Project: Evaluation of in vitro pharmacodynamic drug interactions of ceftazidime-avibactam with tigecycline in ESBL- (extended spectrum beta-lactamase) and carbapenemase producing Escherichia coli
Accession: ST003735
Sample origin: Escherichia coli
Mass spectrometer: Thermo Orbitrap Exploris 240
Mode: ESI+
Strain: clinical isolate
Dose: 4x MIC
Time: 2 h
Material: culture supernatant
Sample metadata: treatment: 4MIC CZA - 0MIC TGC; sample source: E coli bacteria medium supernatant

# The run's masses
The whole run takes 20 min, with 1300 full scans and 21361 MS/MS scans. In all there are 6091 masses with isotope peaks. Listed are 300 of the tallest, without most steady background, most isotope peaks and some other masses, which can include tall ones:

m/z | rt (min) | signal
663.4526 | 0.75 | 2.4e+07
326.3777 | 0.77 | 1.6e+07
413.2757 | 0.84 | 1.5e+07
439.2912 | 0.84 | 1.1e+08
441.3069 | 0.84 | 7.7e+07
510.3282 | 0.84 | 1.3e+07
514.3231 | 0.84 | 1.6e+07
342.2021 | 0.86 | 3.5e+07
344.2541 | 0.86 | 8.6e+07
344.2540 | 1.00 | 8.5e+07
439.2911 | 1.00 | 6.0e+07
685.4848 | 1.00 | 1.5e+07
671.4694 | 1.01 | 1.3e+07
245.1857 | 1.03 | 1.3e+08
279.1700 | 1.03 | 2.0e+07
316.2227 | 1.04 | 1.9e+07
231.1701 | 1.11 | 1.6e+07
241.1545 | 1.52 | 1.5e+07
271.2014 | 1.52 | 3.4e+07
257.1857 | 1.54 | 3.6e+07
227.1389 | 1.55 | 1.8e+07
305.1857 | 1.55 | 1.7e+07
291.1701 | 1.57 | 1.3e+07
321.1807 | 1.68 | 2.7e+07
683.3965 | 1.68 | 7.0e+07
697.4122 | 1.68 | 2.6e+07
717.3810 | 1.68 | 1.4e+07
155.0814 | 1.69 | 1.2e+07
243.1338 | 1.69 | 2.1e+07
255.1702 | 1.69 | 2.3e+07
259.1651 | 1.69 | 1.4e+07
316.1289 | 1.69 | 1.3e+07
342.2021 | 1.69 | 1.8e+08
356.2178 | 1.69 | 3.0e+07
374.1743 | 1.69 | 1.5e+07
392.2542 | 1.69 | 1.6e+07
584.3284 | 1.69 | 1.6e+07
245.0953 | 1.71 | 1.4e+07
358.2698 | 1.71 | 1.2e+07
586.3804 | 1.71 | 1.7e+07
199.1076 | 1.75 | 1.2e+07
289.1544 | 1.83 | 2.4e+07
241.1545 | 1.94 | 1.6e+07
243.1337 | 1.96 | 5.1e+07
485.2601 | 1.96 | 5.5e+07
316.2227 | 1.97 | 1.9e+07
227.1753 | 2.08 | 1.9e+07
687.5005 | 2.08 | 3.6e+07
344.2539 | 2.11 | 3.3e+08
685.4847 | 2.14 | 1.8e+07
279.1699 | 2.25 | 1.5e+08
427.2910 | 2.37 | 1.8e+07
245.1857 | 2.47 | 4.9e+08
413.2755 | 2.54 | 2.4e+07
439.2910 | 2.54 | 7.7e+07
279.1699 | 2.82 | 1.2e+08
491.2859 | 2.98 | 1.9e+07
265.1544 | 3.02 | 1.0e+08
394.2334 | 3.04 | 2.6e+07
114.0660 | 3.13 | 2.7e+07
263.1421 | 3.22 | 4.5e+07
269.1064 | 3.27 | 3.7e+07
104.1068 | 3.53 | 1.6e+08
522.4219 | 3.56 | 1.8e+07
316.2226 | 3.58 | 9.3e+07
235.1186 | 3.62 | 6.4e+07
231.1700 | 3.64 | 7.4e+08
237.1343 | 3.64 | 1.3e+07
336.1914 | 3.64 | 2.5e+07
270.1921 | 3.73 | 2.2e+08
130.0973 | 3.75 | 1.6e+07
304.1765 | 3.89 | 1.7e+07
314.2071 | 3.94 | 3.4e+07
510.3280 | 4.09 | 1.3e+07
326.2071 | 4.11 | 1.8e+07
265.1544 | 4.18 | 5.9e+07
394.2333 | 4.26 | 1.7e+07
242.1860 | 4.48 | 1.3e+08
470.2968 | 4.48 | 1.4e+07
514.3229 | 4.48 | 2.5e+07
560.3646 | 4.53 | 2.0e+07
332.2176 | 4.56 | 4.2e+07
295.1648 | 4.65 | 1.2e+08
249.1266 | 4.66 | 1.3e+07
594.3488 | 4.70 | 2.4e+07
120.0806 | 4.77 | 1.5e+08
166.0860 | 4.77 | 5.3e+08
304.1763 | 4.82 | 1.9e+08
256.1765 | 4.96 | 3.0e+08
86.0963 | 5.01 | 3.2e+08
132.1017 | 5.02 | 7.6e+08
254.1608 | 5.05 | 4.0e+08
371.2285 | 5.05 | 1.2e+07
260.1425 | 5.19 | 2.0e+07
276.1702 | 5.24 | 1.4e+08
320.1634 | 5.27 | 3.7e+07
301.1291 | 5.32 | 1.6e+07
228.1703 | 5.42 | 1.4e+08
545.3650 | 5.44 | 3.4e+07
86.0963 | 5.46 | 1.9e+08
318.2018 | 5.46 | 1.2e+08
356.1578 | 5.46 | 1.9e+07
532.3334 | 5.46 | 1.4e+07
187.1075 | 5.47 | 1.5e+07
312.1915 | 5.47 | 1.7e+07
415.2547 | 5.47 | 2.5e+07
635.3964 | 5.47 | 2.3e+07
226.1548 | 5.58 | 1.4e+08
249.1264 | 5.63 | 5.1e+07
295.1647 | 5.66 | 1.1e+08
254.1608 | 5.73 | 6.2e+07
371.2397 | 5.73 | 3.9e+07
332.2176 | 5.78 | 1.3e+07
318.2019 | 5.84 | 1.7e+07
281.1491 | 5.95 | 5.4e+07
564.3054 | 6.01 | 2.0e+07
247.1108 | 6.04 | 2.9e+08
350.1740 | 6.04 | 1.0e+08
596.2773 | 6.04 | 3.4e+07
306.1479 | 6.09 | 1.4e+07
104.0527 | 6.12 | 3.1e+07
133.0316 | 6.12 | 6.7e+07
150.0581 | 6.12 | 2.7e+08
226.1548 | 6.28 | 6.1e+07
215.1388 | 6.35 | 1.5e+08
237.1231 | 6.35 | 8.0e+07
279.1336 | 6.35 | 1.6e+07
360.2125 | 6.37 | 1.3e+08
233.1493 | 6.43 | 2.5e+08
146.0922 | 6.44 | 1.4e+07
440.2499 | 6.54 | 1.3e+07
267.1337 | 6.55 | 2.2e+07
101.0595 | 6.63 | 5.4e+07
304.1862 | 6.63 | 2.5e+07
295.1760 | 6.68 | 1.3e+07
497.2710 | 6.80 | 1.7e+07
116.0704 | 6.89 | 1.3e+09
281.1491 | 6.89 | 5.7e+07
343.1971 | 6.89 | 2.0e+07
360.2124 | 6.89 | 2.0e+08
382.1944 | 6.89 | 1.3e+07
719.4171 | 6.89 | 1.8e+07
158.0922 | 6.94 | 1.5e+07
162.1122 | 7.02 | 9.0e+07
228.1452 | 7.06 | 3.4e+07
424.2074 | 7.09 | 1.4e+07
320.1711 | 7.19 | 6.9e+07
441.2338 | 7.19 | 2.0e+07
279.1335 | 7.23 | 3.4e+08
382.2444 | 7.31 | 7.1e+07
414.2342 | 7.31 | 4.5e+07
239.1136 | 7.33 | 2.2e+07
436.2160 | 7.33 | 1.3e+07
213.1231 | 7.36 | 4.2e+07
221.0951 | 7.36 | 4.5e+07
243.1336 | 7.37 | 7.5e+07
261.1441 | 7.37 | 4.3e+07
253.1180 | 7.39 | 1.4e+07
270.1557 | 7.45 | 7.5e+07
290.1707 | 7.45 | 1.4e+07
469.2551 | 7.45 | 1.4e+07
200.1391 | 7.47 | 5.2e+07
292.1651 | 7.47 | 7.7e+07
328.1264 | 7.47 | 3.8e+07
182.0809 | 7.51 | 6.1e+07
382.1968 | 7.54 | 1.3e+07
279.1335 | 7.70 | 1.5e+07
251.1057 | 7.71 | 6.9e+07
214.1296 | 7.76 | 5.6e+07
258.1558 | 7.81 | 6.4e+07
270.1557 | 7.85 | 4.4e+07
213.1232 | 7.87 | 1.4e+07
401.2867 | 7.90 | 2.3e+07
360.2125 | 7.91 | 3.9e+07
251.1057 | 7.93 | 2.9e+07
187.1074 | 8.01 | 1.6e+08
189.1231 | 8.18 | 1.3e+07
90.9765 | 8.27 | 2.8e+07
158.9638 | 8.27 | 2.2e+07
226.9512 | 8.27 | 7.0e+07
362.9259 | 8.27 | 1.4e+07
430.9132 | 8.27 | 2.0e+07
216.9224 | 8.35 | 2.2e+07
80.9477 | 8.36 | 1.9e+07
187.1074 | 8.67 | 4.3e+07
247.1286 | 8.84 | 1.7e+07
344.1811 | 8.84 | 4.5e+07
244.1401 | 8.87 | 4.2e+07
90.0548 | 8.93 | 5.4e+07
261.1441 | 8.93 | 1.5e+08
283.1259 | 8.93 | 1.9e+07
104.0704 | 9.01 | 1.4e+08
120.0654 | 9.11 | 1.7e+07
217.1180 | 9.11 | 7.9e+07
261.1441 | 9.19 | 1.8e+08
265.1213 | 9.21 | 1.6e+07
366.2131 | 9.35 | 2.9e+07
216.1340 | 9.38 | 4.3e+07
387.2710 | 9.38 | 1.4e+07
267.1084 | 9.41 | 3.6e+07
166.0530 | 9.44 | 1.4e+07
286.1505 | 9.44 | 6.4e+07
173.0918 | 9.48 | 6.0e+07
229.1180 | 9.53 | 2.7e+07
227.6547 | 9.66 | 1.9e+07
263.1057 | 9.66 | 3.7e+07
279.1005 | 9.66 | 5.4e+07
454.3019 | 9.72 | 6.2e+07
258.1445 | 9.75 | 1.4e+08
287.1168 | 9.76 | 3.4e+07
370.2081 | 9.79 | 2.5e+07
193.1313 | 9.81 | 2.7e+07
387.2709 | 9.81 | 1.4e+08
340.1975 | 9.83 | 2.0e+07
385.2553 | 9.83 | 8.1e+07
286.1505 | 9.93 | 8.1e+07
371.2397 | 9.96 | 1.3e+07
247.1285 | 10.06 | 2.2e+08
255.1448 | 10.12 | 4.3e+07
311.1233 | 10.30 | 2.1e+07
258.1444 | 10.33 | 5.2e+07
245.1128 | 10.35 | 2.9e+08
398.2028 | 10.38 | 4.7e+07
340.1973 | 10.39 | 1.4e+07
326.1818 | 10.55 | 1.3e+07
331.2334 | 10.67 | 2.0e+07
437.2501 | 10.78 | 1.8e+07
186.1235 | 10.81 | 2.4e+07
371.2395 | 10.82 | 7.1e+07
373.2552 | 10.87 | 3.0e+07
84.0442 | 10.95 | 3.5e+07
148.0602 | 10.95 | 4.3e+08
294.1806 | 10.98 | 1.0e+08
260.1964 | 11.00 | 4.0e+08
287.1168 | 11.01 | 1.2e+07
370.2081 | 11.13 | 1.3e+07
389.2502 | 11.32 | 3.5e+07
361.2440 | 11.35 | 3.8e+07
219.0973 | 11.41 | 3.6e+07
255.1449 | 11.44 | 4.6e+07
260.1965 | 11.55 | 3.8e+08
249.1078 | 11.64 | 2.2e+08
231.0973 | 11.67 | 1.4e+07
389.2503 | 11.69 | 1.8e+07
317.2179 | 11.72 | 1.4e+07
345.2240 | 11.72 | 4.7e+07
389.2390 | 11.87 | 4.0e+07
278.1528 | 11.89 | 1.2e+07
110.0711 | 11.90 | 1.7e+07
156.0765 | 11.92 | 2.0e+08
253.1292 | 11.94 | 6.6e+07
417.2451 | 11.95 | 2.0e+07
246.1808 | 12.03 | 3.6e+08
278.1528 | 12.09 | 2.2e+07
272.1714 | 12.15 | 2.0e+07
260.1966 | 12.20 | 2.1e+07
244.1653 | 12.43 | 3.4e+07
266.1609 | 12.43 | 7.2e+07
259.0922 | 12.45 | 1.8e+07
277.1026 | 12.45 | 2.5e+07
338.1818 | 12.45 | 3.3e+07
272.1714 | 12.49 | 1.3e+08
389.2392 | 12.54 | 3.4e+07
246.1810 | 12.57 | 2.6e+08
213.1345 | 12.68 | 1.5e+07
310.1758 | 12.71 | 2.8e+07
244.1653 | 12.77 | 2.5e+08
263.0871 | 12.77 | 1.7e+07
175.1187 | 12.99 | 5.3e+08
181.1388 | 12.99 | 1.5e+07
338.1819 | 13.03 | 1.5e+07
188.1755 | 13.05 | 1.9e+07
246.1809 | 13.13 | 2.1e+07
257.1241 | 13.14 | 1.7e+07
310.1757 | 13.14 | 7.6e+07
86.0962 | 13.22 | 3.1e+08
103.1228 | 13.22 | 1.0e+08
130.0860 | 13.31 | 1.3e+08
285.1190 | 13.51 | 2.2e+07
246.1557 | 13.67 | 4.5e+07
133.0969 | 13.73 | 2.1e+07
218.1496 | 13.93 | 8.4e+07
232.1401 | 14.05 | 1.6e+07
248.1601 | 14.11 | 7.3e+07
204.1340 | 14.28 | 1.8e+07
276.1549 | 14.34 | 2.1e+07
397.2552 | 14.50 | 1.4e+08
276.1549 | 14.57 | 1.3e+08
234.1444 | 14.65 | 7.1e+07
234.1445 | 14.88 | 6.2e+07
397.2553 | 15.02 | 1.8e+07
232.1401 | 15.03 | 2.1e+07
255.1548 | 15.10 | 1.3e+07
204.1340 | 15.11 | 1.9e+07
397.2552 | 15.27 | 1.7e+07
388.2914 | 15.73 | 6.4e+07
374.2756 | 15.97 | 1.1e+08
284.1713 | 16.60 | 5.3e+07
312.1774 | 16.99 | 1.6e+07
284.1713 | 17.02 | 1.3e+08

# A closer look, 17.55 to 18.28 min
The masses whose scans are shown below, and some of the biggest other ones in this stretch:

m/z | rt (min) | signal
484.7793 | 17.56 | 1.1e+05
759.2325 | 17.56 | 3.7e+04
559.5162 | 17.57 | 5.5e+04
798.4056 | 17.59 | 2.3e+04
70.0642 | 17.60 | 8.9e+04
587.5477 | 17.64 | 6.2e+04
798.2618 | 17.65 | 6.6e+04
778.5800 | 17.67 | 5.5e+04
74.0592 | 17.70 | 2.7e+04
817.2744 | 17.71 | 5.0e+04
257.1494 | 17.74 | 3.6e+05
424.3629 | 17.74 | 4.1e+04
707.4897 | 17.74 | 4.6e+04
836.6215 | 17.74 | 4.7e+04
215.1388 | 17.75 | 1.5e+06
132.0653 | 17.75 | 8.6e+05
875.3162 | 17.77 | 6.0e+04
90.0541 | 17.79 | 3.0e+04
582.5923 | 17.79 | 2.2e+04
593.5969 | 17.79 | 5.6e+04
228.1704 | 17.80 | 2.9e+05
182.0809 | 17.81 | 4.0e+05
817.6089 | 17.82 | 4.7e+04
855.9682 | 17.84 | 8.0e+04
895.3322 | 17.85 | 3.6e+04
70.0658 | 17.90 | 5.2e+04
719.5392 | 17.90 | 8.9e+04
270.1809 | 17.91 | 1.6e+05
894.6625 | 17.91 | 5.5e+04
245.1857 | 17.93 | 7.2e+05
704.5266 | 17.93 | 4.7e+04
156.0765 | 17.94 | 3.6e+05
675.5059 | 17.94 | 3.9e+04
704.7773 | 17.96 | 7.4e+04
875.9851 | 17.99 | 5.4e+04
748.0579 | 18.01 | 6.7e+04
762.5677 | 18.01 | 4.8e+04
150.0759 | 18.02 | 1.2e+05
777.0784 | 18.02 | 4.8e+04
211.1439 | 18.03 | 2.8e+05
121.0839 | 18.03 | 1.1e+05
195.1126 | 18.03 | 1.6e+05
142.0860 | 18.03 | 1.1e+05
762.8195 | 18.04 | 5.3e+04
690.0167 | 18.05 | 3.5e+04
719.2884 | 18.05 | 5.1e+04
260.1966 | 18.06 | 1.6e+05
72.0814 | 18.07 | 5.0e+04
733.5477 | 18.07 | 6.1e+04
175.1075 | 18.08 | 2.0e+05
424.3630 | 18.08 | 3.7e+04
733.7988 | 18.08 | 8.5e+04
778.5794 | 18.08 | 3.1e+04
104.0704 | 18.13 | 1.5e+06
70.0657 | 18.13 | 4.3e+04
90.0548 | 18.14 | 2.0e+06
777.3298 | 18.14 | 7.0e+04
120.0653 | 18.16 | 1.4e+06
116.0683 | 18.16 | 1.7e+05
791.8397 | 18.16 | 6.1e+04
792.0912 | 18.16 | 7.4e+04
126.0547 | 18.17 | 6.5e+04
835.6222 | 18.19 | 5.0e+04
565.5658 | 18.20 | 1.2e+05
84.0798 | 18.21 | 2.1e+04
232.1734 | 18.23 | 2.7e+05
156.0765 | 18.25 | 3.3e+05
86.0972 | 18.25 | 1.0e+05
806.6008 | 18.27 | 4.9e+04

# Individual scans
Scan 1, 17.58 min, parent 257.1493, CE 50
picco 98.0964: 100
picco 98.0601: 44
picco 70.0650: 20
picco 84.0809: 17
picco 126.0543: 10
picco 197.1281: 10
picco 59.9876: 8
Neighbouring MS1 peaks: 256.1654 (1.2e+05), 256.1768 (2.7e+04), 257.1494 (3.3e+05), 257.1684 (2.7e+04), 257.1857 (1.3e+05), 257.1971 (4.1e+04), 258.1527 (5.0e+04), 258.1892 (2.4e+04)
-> Fragments: 197.1281 C10H17N2O2+, 126.0543 C6H8NO2+, 98.0964 C6H12N+, 98.0601 C5H8NO+, 84.0809 C5H10N+, 70.0650 C4H8N+. Ion C12H21N2O4+, likely [M+H]+ of C12H20N2O4; structure open.
Possible structures for C12H20N2O4 [M+H]+ (probability): CCC(C)C(NC(=O)CN1CCCC1=O)C(=O)O (10%); CC(C)CC(NC(=O)C1CCCN1C=O)C(=O)O (in silico) (6%); CCC(C)C(NC(=O)C1CCCN1C=O)C(=O)O (in silico) (5%); CC(C)CC(NC(=O)CN1CCCC1=O)C(=O)O (3%); none of these (76%)

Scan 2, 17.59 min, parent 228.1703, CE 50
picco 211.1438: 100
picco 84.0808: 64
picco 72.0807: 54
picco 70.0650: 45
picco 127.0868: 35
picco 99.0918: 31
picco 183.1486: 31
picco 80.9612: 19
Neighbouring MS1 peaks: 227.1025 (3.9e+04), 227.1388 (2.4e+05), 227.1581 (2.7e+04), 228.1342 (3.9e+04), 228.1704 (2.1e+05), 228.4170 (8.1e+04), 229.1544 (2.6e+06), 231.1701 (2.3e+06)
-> Fragment formulas: 211.1438 C11H19N2O2+, 84.0808 C5H10N+, 72.0807 C4H10N+, 70.0650 C4H8N+. The ion is C11H22N3O2+.

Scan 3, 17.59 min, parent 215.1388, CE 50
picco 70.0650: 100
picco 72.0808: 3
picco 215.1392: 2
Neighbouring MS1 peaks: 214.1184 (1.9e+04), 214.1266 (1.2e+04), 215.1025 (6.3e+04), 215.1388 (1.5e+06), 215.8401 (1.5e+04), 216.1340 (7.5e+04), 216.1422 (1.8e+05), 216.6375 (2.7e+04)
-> Ion C10H19N2O3+, likely [M+H]+ of C10H18N2O3; structure open.
Possible structures for C10H18N2O3 [M+H]+ (probability): H-Pro-Val-OH, CC(C)C(NC(=O)C1CCCN1)C(=O)O (41%); none of these (59%)

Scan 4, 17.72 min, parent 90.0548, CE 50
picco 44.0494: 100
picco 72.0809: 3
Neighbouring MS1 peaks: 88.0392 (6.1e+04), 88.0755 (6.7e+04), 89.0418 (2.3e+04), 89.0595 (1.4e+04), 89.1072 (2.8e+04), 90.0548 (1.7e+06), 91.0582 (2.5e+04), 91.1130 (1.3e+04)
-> Precursor loses CH2O2 to 44.0494. Ion C3H8NO2+, likely [M+H]+ of C3H7NO2; structure open.
Possible structures for C3H7NO2 [M+H]+ (probability): Alanine, CC(N)C(=O)O (34%); beta-Alanine, NCCC(=O)O (3%); none of these (63%)

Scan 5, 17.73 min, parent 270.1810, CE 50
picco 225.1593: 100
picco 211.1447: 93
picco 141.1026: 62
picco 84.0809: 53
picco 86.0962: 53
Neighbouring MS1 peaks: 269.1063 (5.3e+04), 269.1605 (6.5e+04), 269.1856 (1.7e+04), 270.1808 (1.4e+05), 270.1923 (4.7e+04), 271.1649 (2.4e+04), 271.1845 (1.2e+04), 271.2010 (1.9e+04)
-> Precursor loses CH3NO to 225.1593. Tentative composition C13H24N3O3+. This scan alone may not settle the call.

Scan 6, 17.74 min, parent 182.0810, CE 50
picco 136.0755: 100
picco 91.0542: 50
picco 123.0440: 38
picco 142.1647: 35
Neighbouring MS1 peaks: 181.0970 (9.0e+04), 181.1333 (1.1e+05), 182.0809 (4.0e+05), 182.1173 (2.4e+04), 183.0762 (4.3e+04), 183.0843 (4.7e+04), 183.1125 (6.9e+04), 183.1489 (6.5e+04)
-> Precursor loses CH2O2 to 136.0755. Fragments: 136.0755 C8H10NO+, 123.0440 C7H7O2+, 91.0542 C7H7+. Ion C9H12NO3+, likely [M+H]+ of C9H11NO3; structure open.

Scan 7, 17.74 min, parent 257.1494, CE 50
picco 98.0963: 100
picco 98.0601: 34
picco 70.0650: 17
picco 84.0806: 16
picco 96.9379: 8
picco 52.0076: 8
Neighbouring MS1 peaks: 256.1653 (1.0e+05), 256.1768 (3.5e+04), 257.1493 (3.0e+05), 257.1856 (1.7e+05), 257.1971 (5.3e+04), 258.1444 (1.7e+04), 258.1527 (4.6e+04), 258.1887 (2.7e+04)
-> Assigned ions: 98.0963 C6H12N+, 98.0601 C5H8NO+, 70.0650 C4H8N+. Ion C12H21N2O4+, likely [M+H]+ of C12H20N2O4; structure open.
Possible structures for C12H20N2O4 [M+H]+ (probability): CCC(C)C(NC(=O)CN1CCCC1=O)C(=O)O (10%); CC(C)CC(NC(=O)C1CCCN1C=O)C(=O)O (in silico) (6%); CCC(C)C(NC(=O)C1CCCN1C=O)C(=O)O (in silico) (5%); CC(C)CC(NC(=O)CN1CCCC1=O)C(=O)O (3%); none of these (76%)

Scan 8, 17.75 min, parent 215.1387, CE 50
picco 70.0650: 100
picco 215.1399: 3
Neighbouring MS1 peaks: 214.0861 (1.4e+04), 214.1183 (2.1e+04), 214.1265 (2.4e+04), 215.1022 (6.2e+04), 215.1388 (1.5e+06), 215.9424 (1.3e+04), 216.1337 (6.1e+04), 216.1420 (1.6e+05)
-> [M+H]+ of C10H18N2O3; probably H-Pro-Val-OH, CC(C)C(NC(=O)C1CCCN1)C(=O)O or a near isomer.

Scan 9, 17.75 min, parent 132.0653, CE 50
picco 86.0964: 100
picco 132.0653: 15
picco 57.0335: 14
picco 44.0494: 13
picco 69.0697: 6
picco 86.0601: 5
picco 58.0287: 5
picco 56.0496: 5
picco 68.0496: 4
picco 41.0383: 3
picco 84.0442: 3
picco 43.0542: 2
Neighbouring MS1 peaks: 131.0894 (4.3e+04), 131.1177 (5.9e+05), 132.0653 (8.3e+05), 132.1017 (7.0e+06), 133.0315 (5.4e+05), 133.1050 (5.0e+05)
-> Peaks explained: 86.0601 C4H8NO+, 58.0287 C2H4NO+, 57.0335 C3H5O+, 44.0494 C2H6N+. The ion is C5H10NO3+. Some main peaks are unassigned, so the spectrum may be mixed. The spectrum may be mixed.

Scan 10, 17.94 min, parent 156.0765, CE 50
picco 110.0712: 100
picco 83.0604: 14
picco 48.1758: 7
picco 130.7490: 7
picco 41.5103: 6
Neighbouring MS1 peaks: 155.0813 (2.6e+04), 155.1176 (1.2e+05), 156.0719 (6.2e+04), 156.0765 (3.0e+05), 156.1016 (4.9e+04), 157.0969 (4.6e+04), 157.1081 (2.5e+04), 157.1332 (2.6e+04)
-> Precursor loses CH2O2 to 110.0712. Assigned ions: 110.0712 C5H8N3+, 83.0604 C4H7N2+. Tentatively histidine, NC(Cc1c[nH]cn1)C(=O)O (C6H9N3O2, [M+H]+).
Possible structures for C6H9N3O2 [M+H]+ (probability): histidine, NC(Cc1c[nH]cn1)C(=O)O (55%); none of these (45%)

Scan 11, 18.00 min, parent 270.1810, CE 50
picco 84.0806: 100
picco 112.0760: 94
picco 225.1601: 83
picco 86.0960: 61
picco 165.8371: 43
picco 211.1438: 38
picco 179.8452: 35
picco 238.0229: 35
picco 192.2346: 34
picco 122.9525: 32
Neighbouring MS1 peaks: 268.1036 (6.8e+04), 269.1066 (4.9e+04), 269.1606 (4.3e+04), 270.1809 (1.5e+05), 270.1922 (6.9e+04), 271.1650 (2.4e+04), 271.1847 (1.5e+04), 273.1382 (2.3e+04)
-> Precursor loses CH3NO to 225.1601. Tentative composition C13H24N3O3+.

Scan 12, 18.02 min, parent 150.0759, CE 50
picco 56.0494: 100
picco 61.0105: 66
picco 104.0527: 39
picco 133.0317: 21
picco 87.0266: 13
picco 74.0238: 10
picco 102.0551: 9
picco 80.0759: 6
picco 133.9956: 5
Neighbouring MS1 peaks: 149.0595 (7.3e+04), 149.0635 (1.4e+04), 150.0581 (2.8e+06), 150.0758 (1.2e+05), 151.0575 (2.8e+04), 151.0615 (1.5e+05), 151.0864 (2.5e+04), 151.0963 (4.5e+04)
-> Fragment formulas: 102.0551 C4H8NO2+, 74.0238 C2H4NO2+, 56.0494 C3H6N+. Ion C5H12NO4+, likely [M+H]+ of C5H11NO4; structure open. Some main peaks are unassigned, so the spectrum may be mixed. The spectrum may be mixed.

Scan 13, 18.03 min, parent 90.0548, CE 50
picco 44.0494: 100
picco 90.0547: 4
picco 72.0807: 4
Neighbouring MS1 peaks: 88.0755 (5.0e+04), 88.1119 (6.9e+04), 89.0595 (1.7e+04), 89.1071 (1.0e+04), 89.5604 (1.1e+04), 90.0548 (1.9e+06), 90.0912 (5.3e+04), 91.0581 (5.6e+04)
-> Precursor loses CH2O2 to 44.0494. Ion C3H8NO2+, likely [M+H]+ of C3H7NO2; structure open.
Possible structures for C3H7NO2 [M+H]+ (probability): Alanine, CC(N)C(=O)O (31%); none of these (69%)

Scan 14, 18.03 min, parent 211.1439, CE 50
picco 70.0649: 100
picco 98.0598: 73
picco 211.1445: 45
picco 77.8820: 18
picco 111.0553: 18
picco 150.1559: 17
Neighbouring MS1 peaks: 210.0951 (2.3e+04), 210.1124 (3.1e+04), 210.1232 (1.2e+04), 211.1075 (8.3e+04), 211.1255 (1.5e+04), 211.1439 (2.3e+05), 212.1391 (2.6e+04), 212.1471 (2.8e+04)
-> Fragments: 111.0553 C5H7N2O+, 98.0598 C5H8NO+, 70.0649 C4H8N+. Tentatively Cyclo(proline-leucine), CC(C)CC1NC(=O)C2CCCN2C1=O or a related isomer (C11H18N2O2, [M+H]+). Class: Carboxylic acids and derivatives.
Possible structures for C11H18N2O2 [M+H]+ (probability): Cyclo(proline-leucine), CC(C)CC1NC(=O)C2CCCN2C1=O (22%); none of these (78%)

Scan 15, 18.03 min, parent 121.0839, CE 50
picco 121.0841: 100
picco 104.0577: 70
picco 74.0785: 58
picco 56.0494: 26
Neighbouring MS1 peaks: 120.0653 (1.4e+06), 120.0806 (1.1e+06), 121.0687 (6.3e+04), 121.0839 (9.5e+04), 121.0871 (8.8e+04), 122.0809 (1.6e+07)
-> Precursor loses NH3 to 104.0577. The ion is C8H10N+. The selected precursor is its M+1 isotope peak. The spectrum may be mixed.

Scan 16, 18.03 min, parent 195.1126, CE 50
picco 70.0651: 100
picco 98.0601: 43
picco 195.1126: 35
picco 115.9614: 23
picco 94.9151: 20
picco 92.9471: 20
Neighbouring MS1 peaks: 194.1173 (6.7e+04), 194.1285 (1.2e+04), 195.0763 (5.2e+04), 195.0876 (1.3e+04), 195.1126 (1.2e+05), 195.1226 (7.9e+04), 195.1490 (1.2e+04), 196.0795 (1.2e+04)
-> Fragments: 98.0601 C5H8NO+, 70.0651 C4H8N+. Ion C10H15N2O2+, likely [M+H]+ of C10H14N2O2; structure open. The spectrum may be mixed.
Possible structures for C10H14N2O2 [M+H]+ (probability): O=C1C2CCCN2C(=O)C2CCCN12 (29%); none of these (71%)

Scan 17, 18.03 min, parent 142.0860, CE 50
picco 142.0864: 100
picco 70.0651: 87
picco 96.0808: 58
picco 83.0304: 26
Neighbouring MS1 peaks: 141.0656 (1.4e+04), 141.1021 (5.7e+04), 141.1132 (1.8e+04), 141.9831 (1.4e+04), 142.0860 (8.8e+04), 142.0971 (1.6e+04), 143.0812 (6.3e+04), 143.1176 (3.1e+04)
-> Precursor loses CH2O2 to 96.0808. Fragments: 96.0808 C6H10N+, 70.0651 C4H8N+. Ion C7H12NO2+, likely [M+H]+ of C7H11NO2; structure open.

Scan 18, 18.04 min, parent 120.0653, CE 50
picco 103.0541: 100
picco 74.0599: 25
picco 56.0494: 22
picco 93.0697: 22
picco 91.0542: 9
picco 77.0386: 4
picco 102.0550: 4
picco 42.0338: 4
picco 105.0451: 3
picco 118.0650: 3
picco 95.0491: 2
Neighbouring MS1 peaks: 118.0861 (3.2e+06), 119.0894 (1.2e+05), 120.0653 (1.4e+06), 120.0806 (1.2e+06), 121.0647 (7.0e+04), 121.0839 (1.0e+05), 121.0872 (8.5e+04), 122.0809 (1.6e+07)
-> Precursor loses CH2O2 to 74.0599, CH2O2 + H2O to 56.0494. Peaks explained: 74.0599 C3H8NO+, 56.0494 C3H6N+. The ion is C4H10NO3+.

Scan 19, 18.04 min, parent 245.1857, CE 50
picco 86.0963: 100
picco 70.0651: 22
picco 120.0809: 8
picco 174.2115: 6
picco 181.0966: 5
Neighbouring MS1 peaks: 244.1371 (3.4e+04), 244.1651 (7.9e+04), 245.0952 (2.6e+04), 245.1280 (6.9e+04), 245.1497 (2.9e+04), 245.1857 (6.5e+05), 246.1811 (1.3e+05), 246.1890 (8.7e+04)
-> Peaks explained: 120.0809 C8H10N+, 86.0963 C5H12N+, 70.0651 C4H8N+. Tentatively H-Leu-Ile-OH, CCC(C)C(NC(=O)C(N)CC(C)C)C(=O)O or a related isomer (C12H24N2O3, [M+H]+). Class: Carboxylic acids and derivatives.

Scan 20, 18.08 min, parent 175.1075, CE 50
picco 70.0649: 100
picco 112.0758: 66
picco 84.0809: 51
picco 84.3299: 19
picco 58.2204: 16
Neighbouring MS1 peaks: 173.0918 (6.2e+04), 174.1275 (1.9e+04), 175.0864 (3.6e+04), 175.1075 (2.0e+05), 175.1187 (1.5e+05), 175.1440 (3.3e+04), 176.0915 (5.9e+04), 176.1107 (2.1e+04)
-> Fragments: 112.0758 C6H10NO+, 70.0649 C4H8N+. The ion is C7H15N2O3+. The spectrum may be mixed.
Possible structures for C7H14N2O3 [M+H]+ (probability): N-epsilon-Formyl-L-lysine, NC(CCCCNC=O)C(=O)O (20%); none of these (80%)

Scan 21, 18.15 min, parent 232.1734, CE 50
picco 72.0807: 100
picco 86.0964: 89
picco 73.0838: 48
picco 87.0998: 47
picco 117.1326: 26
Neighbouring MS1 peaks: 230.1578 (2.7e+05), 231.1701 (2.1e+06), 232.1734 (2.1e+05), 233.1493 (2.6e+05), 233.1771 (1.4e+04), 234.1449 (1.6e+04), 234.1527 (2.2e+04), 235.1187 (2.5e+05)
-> Tentatively ValylIsoleucine, CCC(C)C(NC(=O)C(N)C(C)C)C(=O)O or a related isomer (C11H22N2O3, [M+H]+). The selected precursor is its M+1 isotope peak.

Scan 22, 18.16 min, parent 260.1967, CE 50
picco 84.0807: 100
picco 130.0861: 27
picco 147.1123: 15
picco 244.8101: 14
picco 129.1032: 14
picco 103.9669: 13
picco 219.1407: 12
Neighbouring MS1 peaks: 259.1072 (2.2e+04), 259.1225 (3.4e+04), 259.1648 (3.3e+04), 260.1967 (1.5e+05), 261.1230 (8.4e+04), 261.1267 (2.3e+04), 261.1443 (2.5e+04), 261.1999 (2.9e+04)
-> Fragments: 130.0861 C6H12NO2+, 84.0807 C5H10N+. Tentatively H-Lys-Leu-OH, CC(C)CC(NC(=O)C(N)CCCCN)C(=O)O or a related isomer (C12H25N3O3, [M+H]+).

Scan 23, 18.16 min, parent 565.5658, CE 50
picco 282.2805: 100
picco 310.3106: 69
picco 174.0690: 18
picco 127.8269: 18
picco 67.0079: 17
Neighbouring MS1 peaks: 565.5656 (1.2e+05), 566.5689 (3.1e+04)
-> Tentative composition C36H73N2O2+.

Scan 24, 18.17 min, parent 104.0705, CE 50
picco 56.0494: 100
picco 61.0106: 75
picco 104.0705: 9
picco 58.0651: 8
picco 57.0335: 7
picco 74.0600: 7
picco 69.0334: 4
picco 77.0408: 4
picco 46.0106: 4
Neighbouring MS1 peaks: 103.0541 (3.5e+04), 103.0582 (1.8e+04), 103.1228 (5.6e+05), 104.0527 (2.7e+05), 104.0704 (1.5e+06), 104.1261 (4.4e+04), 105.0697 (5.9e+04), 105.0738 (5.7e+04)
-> Peaks explained: 74.0600 C3H8NO+, 58.0651 C3H8N+, 57.0335 C3H5O+, 56.0494 C3H6N+. Ion C4H10NO2+, likely [M+H]+ of C4H9NO2; structure open.
Possible structures for C4H9NO2 [M+H]+ (probability): (3-aminooxetan-3-yl)methanol, NC1(CO)COC1 (11%); none of these (89%)

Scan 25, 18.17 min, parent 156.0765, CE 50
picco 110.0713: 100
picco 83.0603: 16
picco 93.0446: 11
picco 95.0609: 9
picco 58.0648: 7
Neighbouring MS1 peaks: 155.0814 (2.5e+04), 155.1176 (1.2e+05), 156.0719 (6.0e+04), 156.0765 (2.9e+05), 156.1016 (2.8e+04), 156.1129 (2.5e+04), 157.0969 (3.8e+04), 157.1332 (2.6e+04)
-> Precursor loses CH2O2 to 110.0713. Assigned ions: 110.0713 C5H8N3+, 83.0603 C4H7N2+. Tentatively histidine, NC(Cc1c[nH]cn1)C(=O)O or a related isomer (C6H9N3O2, [M+H]+).
Possible structures for C6H9N3O2 [M+H]+ (probability): histidine, NC(Cc1c[nH]cn1)C(=O)O (49%); [2-amino-2-(1H-imidazol-5-yl)ethyl] formate, NC(COC=O)c1cnc[nH]1 (5%); none of these (46%)

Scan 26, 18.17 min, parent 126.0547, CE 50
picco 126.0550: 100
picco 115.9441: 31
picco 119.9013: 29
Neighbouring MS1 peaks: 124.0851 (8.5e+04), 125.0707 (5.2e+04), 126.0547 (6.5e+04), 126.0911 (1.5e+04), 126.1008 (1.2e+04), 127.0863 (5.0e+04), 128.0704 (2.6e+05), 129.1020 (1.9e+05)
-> The ion is C6H8NO2+. This scan alone may not settle the call.

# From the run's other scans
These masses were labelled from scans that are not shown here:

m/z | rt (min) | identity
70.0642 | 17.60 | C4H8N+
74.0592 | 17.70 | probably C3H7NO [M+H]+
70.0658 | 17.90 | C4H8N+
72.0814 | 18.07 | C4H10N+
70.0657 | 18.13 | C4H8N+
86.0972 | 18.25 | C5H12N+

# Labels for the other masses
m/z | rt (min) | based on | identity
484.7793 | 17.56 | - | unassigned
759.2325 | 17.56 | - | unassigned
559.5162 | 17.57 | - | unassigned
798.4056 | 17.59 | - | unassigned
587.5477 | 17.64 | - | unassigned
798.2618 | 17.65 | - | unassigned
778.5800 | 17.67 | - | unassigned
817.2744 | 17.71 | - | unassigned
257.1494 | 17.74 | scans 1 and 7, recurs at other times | probably C12H20N2O4 [M+H]+ (perhaps background, or a peak's tail)
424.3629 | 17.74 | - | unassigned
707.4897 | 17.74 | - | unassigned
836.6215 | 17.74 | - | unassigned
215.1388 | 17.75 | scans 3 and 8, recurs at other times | likely H-Pro-Val-OH or an isomer, C10H18N2O3 [M+H]+ (perhaps background, or a peak's tail)
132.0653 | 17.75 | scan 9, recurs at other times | probably C5H10NO3+ (the spectrum may be mixed) (perhaps background, or a peak's tail)
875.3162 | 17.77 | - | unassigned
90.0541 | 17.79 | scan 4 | probably C3H7NO2 [M+H]+
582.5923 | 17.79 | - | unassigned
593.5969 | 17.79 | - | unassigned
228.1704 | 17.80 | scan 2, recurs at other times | C11H22N3O2+ (perhaps background, or a peak's tail)
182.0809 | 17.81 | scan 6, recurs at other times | probably C9H11NO3 [M+H]+ (perhaps background, or a peak's tail)
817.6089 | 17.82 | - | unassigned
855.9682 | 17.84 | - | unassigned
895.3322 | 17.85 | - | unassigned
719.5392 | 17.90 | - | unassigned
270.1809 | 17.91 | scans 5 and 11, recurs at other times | tentatively C13H24N3O3+ (perhaps background, or a peak's tail)
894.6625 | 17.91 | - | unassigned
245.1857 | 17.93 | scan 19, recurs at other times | tentatively H-Leu-Ile-OH or an isomer, C12H24N2O3 [M+H]+ (perhaps background, or a peak's tail)
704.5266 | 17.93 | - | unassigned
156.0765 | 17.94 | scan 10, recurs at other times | tentatively histidine, C6H9N3O2 [M+H]+ (perhaps background, or a peak's tail)
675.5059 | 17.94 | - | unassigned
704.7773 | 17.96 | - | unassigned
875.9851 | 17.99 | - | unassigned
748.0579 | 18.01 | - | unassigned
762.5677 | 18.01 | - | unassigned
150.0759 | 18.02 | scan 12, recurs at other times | probably C5H11NO4 [M+H]+ (the spectrum may be mixed) (perhaps background, or a peak's tail)
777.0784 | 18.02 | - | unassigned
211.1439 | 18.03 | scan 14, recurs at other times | tentatively Cyclo(proline-leucine) or an isomer, C11H18N2O2 [M+H]+ (perhaps background, or a peak's tail)
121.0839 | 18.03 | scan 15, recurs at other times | perhaps an isotope peak of C8H10N+ (perhaps background, or a peak's tail)
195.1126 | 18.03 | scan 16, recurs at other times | probably C10H14N2O2 [M+H]+ (the spectrum may be mixed) (perhaps background, or a peak's tail)
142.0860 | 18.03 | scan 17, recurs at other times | probably C7H11NO2 [M+H]+ (perhaps background, or a peak's tail)
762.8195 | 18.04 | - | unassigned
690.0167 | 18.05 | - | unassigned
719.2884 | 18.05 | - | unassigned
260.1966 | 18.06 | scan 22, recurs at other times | tentatively H-Lys-Leu-OH or an isomer, C12H25N3O3 [M+H]+ (perhaps background, or a peak's tail)
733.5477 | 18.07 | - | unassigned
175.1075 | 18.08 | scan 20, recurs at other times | C7H15N2O3+ (the spectrum may be mixed) (perhaps background, or a peak's tail)
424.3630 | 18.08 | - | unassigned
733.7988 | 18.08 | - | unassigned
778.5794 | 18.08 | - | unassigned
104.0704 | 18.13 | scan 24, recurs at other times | probably C4H9NO2 [M+H]+ (perhaps background, or a peak's tail)
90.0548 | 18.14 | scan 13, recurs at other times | probably C3H7NO2 [M+H]+ (perhaps background, or a peak's tail)
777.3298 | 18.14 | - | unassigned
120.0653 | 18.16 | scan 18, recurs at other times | probably C4H10NO3+ (perhaps background, or a peak's tail)
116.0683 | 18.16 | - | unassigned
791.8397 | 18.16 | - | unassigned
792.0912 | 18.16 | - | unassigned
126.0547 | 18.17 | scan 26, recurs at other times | probably C6H8NO2+ (perhaps background, or a peak's tail)
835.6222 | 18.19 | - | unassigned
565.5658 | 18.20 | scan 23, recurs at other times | tentatively C36H73N2O2+ (perhaps background, or a peak's tail)
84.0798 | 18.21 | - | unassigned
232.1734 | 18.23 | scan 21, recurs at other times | perhaps an isotope peak of C11H23N2O3+ (perhaps background, or a peak's tail)
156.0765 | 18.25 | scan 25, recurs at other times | tentatively histidine or an isomer, C6H9N3O2 [M+H]+ (perhaps background, or a peak's tail)
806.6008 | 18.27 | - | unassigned